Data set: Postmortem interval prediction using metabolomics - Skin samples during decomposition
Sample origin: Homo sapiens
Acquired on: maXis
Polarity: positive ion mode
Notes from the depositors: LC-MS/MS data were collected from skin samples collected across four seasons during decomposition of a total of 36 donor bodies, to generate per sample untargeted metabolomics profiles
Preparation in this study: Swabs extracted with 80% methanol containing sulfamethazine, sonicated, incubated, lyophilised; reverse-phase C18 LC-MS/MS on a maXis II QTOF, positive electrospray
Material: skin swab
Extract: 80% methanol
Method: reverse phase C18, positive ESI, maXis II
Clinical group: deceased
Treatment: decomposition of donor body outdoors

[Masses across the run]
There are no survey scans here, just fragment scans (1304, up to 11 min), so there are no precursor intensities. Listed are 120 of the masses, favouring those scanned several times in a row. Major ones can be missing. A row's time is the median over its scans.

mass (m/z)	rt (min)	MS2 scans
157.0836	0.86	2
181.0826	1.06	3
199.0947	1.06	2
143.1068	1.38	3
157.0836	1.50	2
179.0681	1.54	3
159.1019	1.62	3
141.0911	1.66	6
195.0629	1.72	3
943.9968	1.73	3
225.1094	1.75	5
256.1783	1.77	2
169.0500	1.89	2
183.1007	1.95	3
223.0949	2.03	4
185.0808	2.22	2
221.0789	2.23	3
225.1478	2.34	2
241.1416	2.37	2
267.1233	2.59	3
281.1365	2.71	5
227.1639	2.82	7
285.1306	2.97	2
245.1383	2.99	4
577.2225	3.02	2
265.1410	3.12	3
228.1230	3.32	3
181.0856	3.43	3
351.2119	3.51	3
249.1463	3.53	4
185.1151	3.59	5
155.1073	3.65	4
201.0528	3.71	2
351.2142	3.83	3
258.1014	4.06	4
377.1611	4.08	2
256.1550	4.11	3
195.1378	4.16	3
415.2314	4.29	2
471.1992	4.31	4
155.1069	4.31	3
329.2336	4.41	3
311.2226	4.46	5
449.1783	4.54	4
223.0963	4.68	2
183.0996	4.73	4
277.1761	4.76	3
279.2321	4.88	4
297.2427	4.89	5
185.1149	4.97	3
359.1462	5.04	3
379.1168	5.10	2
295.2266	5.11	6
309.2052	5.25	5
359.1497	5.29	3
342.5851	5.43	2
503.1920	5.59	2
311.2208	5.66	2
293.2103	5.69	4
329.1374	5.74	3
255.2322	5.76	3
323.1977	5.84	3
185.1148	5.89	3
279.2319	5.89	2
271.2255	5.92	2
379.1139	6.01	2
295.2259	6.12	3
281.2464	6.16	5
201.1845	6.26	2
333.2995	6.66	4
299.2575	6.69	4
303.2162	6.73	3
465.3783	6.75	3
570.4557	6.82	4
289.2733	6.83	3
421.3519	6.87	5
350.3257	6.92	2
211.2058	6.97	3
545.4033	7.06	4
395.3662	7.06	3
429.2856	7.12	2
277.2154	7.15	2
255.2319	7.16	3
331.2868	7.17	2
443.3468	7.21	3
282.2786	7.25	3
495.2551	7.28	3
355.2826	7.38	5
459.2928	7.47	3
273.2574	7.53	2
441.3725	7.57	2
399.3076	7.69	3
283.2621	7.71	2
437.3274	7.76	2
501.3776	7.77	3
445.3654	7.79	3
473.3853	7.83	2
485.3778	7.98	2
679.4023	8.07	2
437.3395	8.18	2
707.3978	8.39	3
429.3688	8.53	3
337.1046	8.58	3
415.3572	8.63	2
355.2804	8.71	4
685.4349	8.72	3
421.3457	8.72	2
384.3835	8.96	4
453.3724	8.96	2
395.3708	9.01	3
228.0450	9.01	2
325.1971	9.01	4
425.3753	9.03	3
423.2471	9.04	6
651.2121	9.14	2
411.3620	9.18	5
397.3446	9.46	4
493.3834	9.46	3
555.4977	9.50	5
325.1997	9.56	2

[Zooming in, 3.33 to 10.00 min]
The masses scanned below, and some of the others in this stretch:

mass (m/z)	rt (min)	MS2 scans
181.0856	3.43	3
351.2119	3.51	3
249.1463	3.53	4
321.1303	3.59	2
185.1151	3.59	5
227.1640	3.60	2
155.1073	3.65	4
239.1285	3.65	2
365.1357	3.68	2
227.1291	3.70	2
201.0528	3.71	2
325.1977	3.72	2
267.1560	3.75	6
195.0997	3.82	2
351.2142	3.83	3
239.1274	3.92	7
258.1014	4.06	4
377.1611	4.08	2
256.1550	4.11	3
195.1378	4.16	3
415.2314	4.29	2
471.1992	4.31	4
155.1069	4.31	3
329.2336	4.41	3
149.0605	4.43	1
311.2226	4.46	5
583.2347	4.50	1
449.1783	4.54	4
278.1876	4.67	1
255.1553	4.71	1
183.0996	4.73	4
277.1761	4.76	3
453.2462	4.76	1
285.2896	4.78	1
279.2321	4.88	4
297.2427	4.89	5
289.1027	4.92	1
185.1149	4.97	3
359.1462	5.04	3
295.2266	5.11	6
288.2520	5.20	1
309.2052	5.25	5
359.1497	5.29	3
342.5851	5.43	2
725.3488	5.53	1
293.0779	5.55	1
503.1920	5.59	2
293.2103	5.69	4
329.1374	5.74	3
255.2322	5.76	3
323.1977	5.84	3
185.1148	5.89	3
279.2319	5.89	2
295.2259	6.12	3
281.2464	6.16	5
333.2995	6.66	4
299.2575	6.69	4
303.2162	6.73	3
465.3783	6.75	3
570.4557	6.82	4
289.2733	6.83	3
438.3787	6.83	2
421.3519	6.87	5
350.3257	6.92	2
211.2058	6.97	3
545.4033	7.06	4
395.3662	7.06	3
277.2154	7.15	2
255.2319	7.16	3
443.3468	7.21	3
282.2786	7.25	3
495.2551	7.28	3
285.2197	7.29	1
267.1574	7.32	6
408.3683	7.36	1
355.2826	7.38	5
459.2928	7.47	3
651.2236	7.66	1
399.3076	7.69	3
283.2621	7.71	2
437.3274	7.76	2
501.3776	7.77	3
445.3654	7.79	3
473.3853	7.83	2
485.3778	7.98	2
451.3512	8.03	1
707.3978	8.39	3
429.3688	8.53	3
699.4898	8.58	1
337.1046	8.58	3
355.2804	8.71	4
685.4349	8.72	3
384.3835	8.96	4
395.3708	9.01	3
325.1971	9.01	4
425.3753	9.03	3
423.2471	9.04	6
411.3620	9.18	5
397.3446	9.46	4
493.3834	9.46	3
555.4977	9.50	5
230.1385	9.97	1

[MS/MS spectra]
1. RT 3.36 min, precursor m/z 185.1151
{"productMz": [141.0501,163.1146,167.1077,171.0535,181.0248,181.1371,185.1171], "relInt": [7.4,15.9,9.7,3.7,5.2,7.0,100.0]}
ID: Tentative composition C10H17O3+. A better scan would help confirm this.

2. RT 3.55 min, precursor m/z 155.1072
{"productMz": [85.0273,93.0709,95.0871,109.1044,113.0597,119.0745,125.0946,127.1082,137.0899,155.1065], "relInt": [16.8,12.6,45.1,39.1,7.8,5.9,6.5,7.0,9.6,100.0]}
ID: C9H15O2+; most likely C9H14O2 as [M+H]+. No structure assigned. A better scan would help confirm this.
Structure candidates for C9H14O2 [M+H]+, most likely first:
  5-pent-1-enyloxolan-2-one, CCCC=CC1CCC(=O)O1: 14%
  5-(3-methylbut-1-enyl)oxolan-2-one, CC(C)C=CC1CCC(=O)O1: 3%
  not listed: 83%
Annotated peaks:
  85.0273 C4H5O2+
  93.0709 C7H9+
  95.0871 C7H11+
  113.0597 C6H9O2+
  125.0946 C8H13O+
  155.1065 C9H15O2+ (precursor)

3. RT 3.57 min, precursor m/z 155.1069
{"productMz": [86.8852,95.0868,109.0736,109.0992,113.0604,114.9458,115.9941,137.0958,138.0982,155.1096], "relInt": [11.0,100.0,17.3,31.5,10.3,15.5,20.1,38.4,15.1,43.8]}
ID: C9H15O2+; most likely C9H14O2 as [M+H]+. No structure assigned. A better scan would help confirm this.
Annotated peaks:
  95.0868 C7H11+
  113.0604 C6H9O2+
  137.0958 C9H13O+

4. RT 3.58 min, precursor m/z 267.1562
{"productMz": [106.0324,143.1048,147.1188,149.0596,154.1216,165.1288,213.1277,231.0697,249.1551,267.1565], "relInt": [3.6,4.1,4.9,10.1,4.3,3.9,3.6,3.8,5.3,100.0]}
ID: Tentative composition C15H23O4+. A better scan would help confirm this.

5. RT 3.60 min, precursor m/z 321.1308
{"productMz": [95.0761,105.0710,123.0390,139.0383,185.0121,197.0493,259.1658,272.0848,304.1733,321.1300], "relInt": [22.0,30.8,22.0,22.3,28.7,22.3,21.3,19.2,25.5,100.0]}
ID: Not annotated.

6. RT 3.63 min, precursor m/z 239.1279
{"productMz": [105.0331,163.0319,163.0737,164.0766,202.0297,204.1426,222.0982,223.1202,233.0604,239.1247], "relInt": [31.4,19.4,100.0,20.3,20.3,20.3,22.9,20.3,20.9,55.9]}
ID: Candidate ion formulas, none certain: C13H19O4+, score 0.20.

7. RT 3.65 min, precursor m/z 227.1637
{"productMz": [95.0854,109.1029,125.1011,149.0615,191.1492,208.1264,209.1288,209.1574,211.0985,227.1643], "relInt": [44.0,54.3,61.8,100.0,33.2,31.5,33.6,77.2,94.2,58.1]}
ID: Tentative composition C13H23O3+. Some main peaks are unassigned, so the spectrum may be mixed.

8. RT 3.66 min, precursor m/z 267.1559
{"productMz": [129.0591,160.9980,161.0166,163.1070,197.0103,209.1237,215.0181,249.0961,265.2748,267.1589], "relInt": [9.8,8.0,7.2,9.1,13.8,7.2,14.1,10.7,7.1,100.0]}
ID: Tentative composition C15H23O4+. A better scan would help confirm this.

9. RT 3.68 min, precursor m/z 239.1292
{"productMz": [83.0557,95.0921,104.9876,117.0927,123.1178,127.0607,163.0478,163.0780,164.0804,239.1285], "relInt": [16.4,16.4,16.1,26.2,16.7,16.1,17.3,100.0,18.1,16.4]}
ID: Ion formula C13H19O4+; adduct and structure open. A better scan would help confirm this. Some main peaks are unassigned, so the spectrum may be mixed.

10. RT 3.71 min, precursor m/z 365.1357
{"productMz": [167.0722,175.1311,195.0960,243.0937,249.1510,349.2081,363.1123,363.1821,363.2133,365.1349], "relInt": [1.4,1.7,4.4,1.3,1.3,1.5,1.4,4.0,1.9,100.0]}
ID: Tentative composition C20H22NaO5+. This ion alone may not settle the call.

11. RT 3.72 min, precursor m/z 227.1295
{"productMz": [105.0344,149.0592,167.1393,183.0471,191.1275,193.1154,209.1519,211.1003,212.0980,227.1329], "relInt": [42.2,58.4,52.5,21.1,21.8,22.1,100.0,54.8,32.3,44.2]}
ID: Ion formula C12H19O4+; adduct and structure open. A better scan would help confirm this. Some main peaks are unassigned, so the spectrum may be mixed.

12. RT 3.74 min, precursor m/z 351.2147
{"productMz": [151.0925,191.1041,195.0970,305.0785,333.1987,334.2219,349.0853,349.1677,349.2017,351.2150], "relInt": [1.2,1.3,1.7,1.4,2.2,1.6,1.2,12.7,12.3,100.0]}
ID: Tentative composition C18H32NaO5+. A better scan would help confirm this.

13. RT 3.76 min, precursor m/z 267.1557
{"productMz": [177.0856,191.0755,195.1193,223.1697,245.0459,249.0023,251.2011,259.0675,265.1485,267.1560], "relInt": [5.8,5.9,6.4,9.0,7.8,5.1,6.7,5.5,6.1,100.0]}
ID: Tentative composition C15H23O4+. A better scan would help confirm this.

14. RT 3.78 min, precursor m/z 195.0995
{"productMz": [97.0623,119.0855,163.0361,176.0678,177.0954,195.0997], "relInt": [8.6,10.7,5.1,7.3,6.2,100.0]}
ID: Tentative composition C11H15O3+. A better scan would help confirm this.

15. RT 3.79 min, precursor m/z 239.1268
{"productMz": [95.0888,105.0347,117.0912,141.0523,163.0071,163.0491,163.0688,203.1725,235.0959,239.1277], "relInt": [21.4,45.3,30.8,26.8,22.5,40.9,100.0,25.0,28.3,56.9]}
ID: Tentative composition C13H19O4+. A better scan would help confirm this. Some main peaks are unassigned, so the spectrum may be mixed.

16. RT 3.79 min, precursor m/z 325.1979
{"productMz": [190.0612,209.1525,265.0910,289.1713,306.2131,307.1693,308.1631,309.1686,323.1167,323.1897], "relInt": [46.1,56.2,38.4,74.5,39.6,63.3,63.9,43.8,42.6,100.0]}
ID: Tentative composition C18H29O5+. A better scan would help confirm this. Some main peaks are unassigned, so the spectrum may be mixed.

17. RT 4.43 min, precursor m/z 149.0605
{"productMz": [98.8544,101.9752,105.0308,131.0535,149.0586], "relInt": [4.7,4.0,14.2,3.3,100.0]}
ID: Tentative composition C9H9O2+.

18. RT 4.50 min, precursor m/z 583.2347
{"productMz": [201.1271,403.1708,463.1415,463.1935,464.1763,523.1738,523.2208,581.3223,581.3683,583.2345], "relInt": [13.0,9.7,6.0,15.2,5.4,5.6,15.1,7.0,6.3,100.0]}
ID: Tentative composition C26H40NaO13+.
Annotated peaks:
  403.1708 C20H28NaO7+
  523.1738 C23H32NaO12+
  583.2345 C26H40NaO13+ (precursor)

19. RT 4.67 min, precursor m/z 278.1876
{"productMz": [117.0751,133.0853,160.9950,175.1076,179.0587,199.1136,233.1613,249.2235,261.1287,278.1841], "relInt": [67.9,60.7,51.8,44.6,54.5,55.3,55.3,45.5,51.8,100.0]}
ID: Tentative composition C20H24N+. A better scan would help confirm this. Some main peaks are unassigned, so the spectrum may be mixed.

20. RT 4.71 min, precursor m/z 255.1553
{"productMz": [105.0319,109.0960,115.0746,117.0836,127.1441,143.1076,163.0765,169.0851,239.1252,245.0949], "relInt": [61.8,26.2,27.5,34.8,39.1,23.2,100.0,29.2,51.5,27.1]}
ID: No annotation.

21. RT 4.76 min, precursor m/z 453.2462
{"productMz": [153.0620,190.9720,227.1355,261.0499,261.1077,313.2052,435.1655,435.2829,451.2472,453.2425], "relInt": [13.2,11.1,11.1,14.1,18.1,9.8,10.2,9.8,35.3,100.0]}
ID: Unknown.

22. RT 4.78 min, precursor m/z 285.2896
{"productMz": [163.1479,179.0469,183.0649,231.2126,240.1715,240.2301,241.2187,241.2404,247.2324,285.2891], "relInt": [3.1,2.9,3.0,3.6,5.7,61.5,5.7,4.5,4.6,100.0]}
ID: Tentative composition C17H37N2O+. A better scan would help confirm this.
Annotated peaks:
  240.2301 C15H30NO+
  285.2891 C17H37N2O+ (precursor)

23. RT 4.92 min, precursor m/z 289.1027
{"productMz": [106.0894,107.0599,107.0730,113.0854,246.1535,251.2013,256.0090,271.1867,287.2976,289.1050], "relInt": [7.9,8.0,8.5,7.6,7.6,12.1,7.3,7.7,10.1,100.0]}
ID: No annotation.

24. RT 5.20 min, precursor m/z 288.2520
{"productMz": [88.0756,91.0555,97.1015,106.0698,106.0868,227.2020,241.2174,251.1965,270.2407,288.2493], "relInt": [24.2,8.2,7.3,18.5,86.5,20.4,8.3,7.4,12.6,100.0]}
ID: Losses from the precursor: H2O to 270.2407. Candidate ion formulas, none certain: C16H34NO3+, score 0.86. The first would be C16H33NO3 as [M+H]+. Assuming C16H34NO3+: fragments: 270.2407 C16H32NO2+, 241.2174 C15H29O2+, 227.2020 C14H27O2+, 106.0868 C4H12NO2+, 97.1015 C7H13+, 91.0555 C7H7+, 88.0756 C4H10NO+. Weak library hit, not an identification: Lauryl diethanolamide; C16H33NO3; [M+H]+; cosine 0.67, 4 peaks.

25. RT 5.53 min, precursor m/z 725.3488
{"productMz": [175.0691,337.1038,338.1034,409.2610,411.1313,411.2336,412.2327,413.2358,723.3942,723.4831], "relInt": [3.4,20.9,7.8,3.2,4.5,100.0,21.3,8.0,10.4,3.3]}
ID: Tentative composition C38H54NaO12+.
Annotated peaks:
  411.1313 C19H23O10+

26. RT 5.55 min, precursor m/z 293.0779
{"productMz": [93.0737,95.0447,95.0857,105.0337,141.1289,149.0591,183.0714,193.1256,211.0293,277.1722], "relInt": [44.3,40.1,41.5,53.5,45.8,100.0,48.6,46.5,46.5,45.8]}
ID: Small ions: 141.1289 C9H17O+.

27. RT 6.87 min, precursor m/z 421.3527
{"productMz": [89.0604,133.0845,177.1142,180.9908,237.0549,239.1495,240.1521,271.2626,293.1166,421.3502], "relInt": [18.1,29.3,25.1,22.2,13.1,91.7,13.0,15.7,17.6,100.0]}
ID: C23H49O6+; most likely C23H48O6 as [M+H]+. No structure assigned.
Structure candidates for C23H48O6 [M+H]+, most likely first:
  2-[2-[2-[2-(2-tridecoxyethoxy)ethoxy]ethoxy]ethoxy]ethanol, CCCCCCCCCCCCCOCCOCCOCCOCCOCCO: 16%
  CC(C)CCCCCCCCCCOCCOCCOCCOCCOCCO: 4%
  not listed: 80%
Annotated peaks:
  239.1495 C10H23O6+
  271.2626 C17H35O2+
  421.3502 C23H49O6+ (precursor)

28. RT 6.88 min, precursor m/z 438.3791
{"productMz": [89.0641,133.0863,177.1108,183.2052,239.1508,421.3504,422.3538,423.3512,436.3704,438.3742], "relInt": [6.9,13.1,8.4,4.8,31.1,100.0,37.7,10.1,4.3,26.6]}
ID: Comes out with scan 27, and the two masses fit one molecule, C23H48O6, as [M+H]+ there and [M+NH4]+ here. That would make the ion C23H52NO6+.
Structure candidates for C23H48O6 [M+NH4]+, most likely first:
  2-[2-[2-[2-(2-tridecoxyethoxy)ethoxy]ethoxy]ethoxy]ethanol, CCCCCCCCCCCCCOCCOCCOCCOCCOCCO: 37%
  CCCCCCCCCCC(C)COCCOCCOCCOCCOCCO (in silico): 3%
  not listed: 60%
Annotated peaks:
  239.1508 C10H23O6+
  421.3504 C23H49O6+
  438.3742 C23H52NO6+ (precursor)

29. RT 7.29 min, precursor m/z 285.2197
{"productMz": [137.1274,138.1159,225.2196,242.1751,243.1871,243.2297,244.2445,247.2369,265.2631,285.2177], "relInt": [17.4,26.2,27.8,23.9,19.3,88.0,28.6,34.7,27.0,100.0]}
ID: Ion formula C18H30NaO+; adduct and structure open. This ion alone may not settle the call. Some main peaks are unassigned, so the spectrum may be mixed.

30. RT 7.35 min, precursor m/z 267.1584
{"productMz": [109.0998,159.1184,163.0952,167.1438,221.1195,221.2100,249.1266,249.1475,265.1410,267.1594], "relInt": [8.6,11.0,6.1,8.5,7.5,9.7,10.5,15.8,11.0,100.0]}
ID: Ion formula C15H23O4+; adduct and structure open.
Annotated peaks:
  109.0998 C8H13+
  159.1184 C12H15+
  163.0952 C7H15O4+
  167.1438 C11H19O+
  221.1195 C13H17O3+
  249.1475 C15H21O3+
  267.1594 C15H23O4+ (precursor)

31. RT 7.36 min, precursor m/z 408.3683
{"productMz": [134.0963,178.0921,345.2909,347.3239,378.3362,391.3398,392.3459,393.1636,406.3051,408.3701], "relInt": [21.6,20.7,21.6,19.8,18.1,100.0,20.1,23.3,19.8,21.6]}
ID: Tentative composition C22H50NO5+. This ion alone may not settle the call. Some main peaks are unassigned, so the spectrum may be mixed.

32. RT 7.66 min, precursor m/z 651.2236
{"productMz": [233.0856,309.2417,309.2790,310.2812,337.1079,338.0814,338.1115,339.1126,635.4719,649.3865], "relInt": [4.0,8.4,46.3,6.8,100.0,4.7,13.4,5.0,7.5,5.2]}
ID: Tentative composition C36H36NaO10+. A better scan would help confirm this.

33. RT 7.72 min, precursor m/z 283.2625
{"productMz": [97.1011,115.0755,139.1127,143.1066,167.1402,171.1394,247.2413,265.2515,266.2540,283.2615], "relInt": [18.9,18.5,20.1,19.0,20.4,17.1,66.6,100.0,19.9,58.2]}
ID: Ion formula C18H35O2+; adduct and structure open.
Annotated peaks:
  97.1011 C7H13+
  115.0755 C6H11O2+
  139.1127 C9H15O+
  143.1066 C8H15O2+
  171.1394 C10H19O2+
  247.2413 C18H31+
  265.2515 C18H33O+
  283.2615 C18H35O2+ (precursor)

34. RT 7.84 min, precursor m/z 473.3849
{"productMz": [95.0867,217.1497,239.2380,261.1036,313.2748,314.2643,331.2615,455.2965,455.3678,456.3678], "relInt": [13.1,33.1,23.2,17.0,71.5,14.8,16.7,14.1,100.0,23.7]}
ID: Ion formula C27H53O6+; adduct and structure open. A better scan would help confirm this.

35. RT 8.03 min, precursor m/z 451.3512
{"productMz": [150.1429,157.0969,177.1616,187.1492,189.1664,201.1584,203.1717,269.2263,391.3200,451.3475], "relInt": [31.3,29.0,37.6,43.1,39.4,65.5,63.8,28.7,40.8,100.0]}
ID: Unknown.

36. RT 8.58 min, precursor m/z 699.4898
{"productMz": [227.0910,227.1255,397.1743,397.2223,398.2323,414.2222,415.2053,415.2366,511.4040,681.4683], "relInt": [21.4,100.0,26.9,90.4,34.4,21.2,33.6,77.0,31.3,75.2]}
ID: Candidate ion formulas, none certain: C36H67N4O9+, score 0.19.

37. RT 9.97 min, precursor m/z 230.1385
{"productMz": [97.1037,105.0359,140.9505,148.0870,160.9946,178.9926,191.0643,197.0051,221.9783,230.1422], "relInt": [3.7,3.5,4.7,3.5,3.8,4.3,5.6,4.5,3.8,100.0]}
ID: Tentative composition C12H16N5+. This ion alone may not settle the call.

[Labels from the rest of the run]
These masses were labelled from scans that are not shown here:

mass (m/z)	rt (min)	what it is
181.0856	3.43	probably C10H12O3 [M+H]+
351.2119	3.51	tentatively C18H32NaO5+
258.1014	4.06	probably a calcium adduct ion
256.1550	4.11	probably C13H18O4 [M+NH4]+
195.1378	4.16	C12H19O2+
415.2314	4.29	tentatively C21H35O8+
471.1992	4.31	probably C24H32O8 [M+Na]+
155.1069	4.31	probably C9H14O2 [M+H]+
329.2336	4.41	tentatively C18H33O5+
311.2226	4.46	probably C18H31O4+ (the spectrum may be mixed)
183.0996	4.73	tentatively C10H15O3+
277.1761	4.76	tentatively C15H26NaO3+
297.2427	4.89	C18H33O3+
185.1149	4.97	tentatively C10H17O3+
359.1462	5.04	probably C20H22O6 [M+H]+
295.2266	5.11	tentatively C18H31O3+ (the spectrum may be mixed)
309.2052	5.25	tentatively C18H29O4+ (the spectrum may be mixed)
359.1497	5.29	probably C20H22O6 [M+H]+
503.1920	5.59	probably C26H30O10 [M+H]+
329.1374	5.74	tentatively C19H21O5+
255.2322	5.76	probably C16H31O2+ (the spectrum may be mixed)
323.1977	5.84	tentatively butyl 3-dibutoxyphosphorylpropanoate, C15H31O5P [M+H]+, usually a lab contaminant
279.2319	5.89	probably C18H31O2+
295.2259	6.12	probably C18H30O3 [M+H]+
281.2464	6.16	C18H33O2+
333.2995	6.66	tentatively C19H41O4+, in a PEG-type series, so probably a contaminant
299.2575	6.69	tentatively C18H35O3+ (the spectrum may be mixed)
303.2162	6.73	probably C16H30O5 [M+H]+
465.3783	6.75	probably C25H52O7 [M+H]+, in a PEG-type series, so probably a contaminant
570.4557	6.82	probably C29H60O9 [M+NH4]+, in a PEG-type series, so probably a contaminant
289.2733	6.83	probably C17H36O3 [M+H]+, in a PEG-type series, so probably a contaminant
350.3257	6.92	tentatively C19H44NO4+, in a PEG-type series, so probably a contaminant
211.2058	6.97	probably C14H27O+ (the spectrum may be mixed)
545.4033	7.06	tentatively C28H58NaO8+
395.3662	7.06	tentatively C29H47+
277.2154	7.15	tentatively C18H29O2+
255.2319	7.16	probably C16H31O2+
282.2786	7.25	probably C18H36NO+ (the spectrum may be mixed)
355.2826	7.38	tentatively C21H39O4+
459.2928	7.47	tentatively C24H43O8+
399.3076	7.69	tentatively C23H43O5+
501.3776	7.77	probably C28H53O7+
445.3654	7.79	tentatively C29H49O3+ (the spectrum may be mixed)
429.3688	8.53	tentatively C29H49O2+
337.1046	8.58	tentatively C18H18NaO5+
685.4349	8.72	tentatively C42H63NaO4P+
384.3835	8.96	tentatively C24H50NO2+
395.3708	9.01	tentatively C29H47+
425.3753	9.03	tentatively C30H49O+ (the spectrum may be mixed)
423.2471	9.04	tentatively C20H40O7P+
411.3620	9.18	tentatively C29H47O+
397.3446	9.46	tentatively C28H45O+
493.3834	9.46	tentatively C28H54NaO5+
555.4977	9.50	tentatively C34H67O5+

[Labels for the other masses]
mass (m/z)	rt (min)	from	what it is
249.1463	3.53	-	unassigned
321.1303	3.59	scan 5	unassigned
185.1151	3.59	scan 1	tentatively C10H17O3+
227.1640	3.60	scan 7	tentatively C13H23O3+ (the spectrum may be mixed)
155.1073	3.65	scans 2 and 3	probably C9H14O2 [M+H]+
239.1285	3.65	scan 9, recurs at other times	probably C13H19O4+ (the spectrum may be mixed) (perhaps background, or a peak's tail)
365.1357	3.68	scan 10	tentatively C20H22NaO5+
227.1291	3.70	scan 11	probably C12H19O4+ (the spectrum may be mixed)
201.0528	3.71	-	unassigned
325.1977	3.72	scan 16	tentatively C18H29O5+ (the spectrum may be mixed)
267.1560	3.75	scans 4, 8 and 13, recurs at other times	tentatively C15H23O4+ (perhaps background, or a peak's tail)
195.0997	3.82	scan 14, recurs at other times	tentatively C11H15O3+ (perhaps background, or a peak's tail)
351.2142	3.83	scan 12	tentatively C18H32NaO5+
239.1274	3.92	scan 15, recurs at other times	tentatively C13H19O4+ (the spectrum may be mixed) (perhaps background, or a peak's tail)
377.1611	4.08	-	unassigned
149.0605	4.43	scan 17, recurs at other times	tentatively C9H9O2+ (perhaps background, or a peak's tail)
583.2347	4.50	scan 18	tentatively C26H40NaO13+
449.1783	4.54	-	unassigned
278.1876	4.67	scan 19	tentatively C20H24N+ (the spectrum may be mixed)
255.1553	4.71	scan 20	unassigned
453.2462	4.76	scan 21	unassigned
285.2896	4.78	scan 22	tentatively C17H37N2O+
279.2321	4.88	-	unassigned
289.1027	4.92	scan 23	unassigned
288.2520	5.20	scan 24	unassigned
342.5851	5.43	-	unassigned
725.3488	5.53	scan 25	tentatively C38H54NaO12+
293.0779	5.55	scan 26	unassigned
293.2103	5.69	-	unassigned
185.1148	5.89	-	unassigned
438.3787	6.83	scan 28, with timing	probably [M+NH4]+ of the molecule that gives 421.3519 (C23H48O6), in a PEG-type series, so probably a contaminant
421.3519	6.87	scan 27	probably C23H48O6 [M+H]+, in a PEG-type series, so probably a contaminant
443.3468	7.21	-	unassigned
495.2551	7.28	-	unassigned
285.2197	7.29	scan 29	probably C18H30NaO+ (the spectrum may be mixed)
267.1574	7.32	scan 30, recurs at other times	C15H23O4+ (perhaps background, or a peak's tail)
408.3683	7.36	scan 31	tentatively C22H50NO5+ (the spectrum may be mixed)
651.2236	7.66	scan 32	tentatively C36H36NaO10+
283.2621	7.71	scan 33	C18H35O2+
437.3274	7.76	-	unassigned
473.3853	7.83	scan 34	probably C27H53O6+
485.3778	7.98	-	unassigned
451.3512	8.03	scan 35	unassigned
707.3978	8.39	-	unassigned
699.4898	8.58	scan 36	unassigned
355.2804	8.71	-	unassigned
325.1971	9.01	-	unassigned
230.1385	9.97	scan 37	tentatively C12H16N5+

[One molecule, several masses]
- At 6.87 min, 2 masses probably come from one molecule, C23H48O6, in a PEG-type series, so probably a contaminant: 421.3519 [M+H]+ and 438.3787 [M+NH4]+.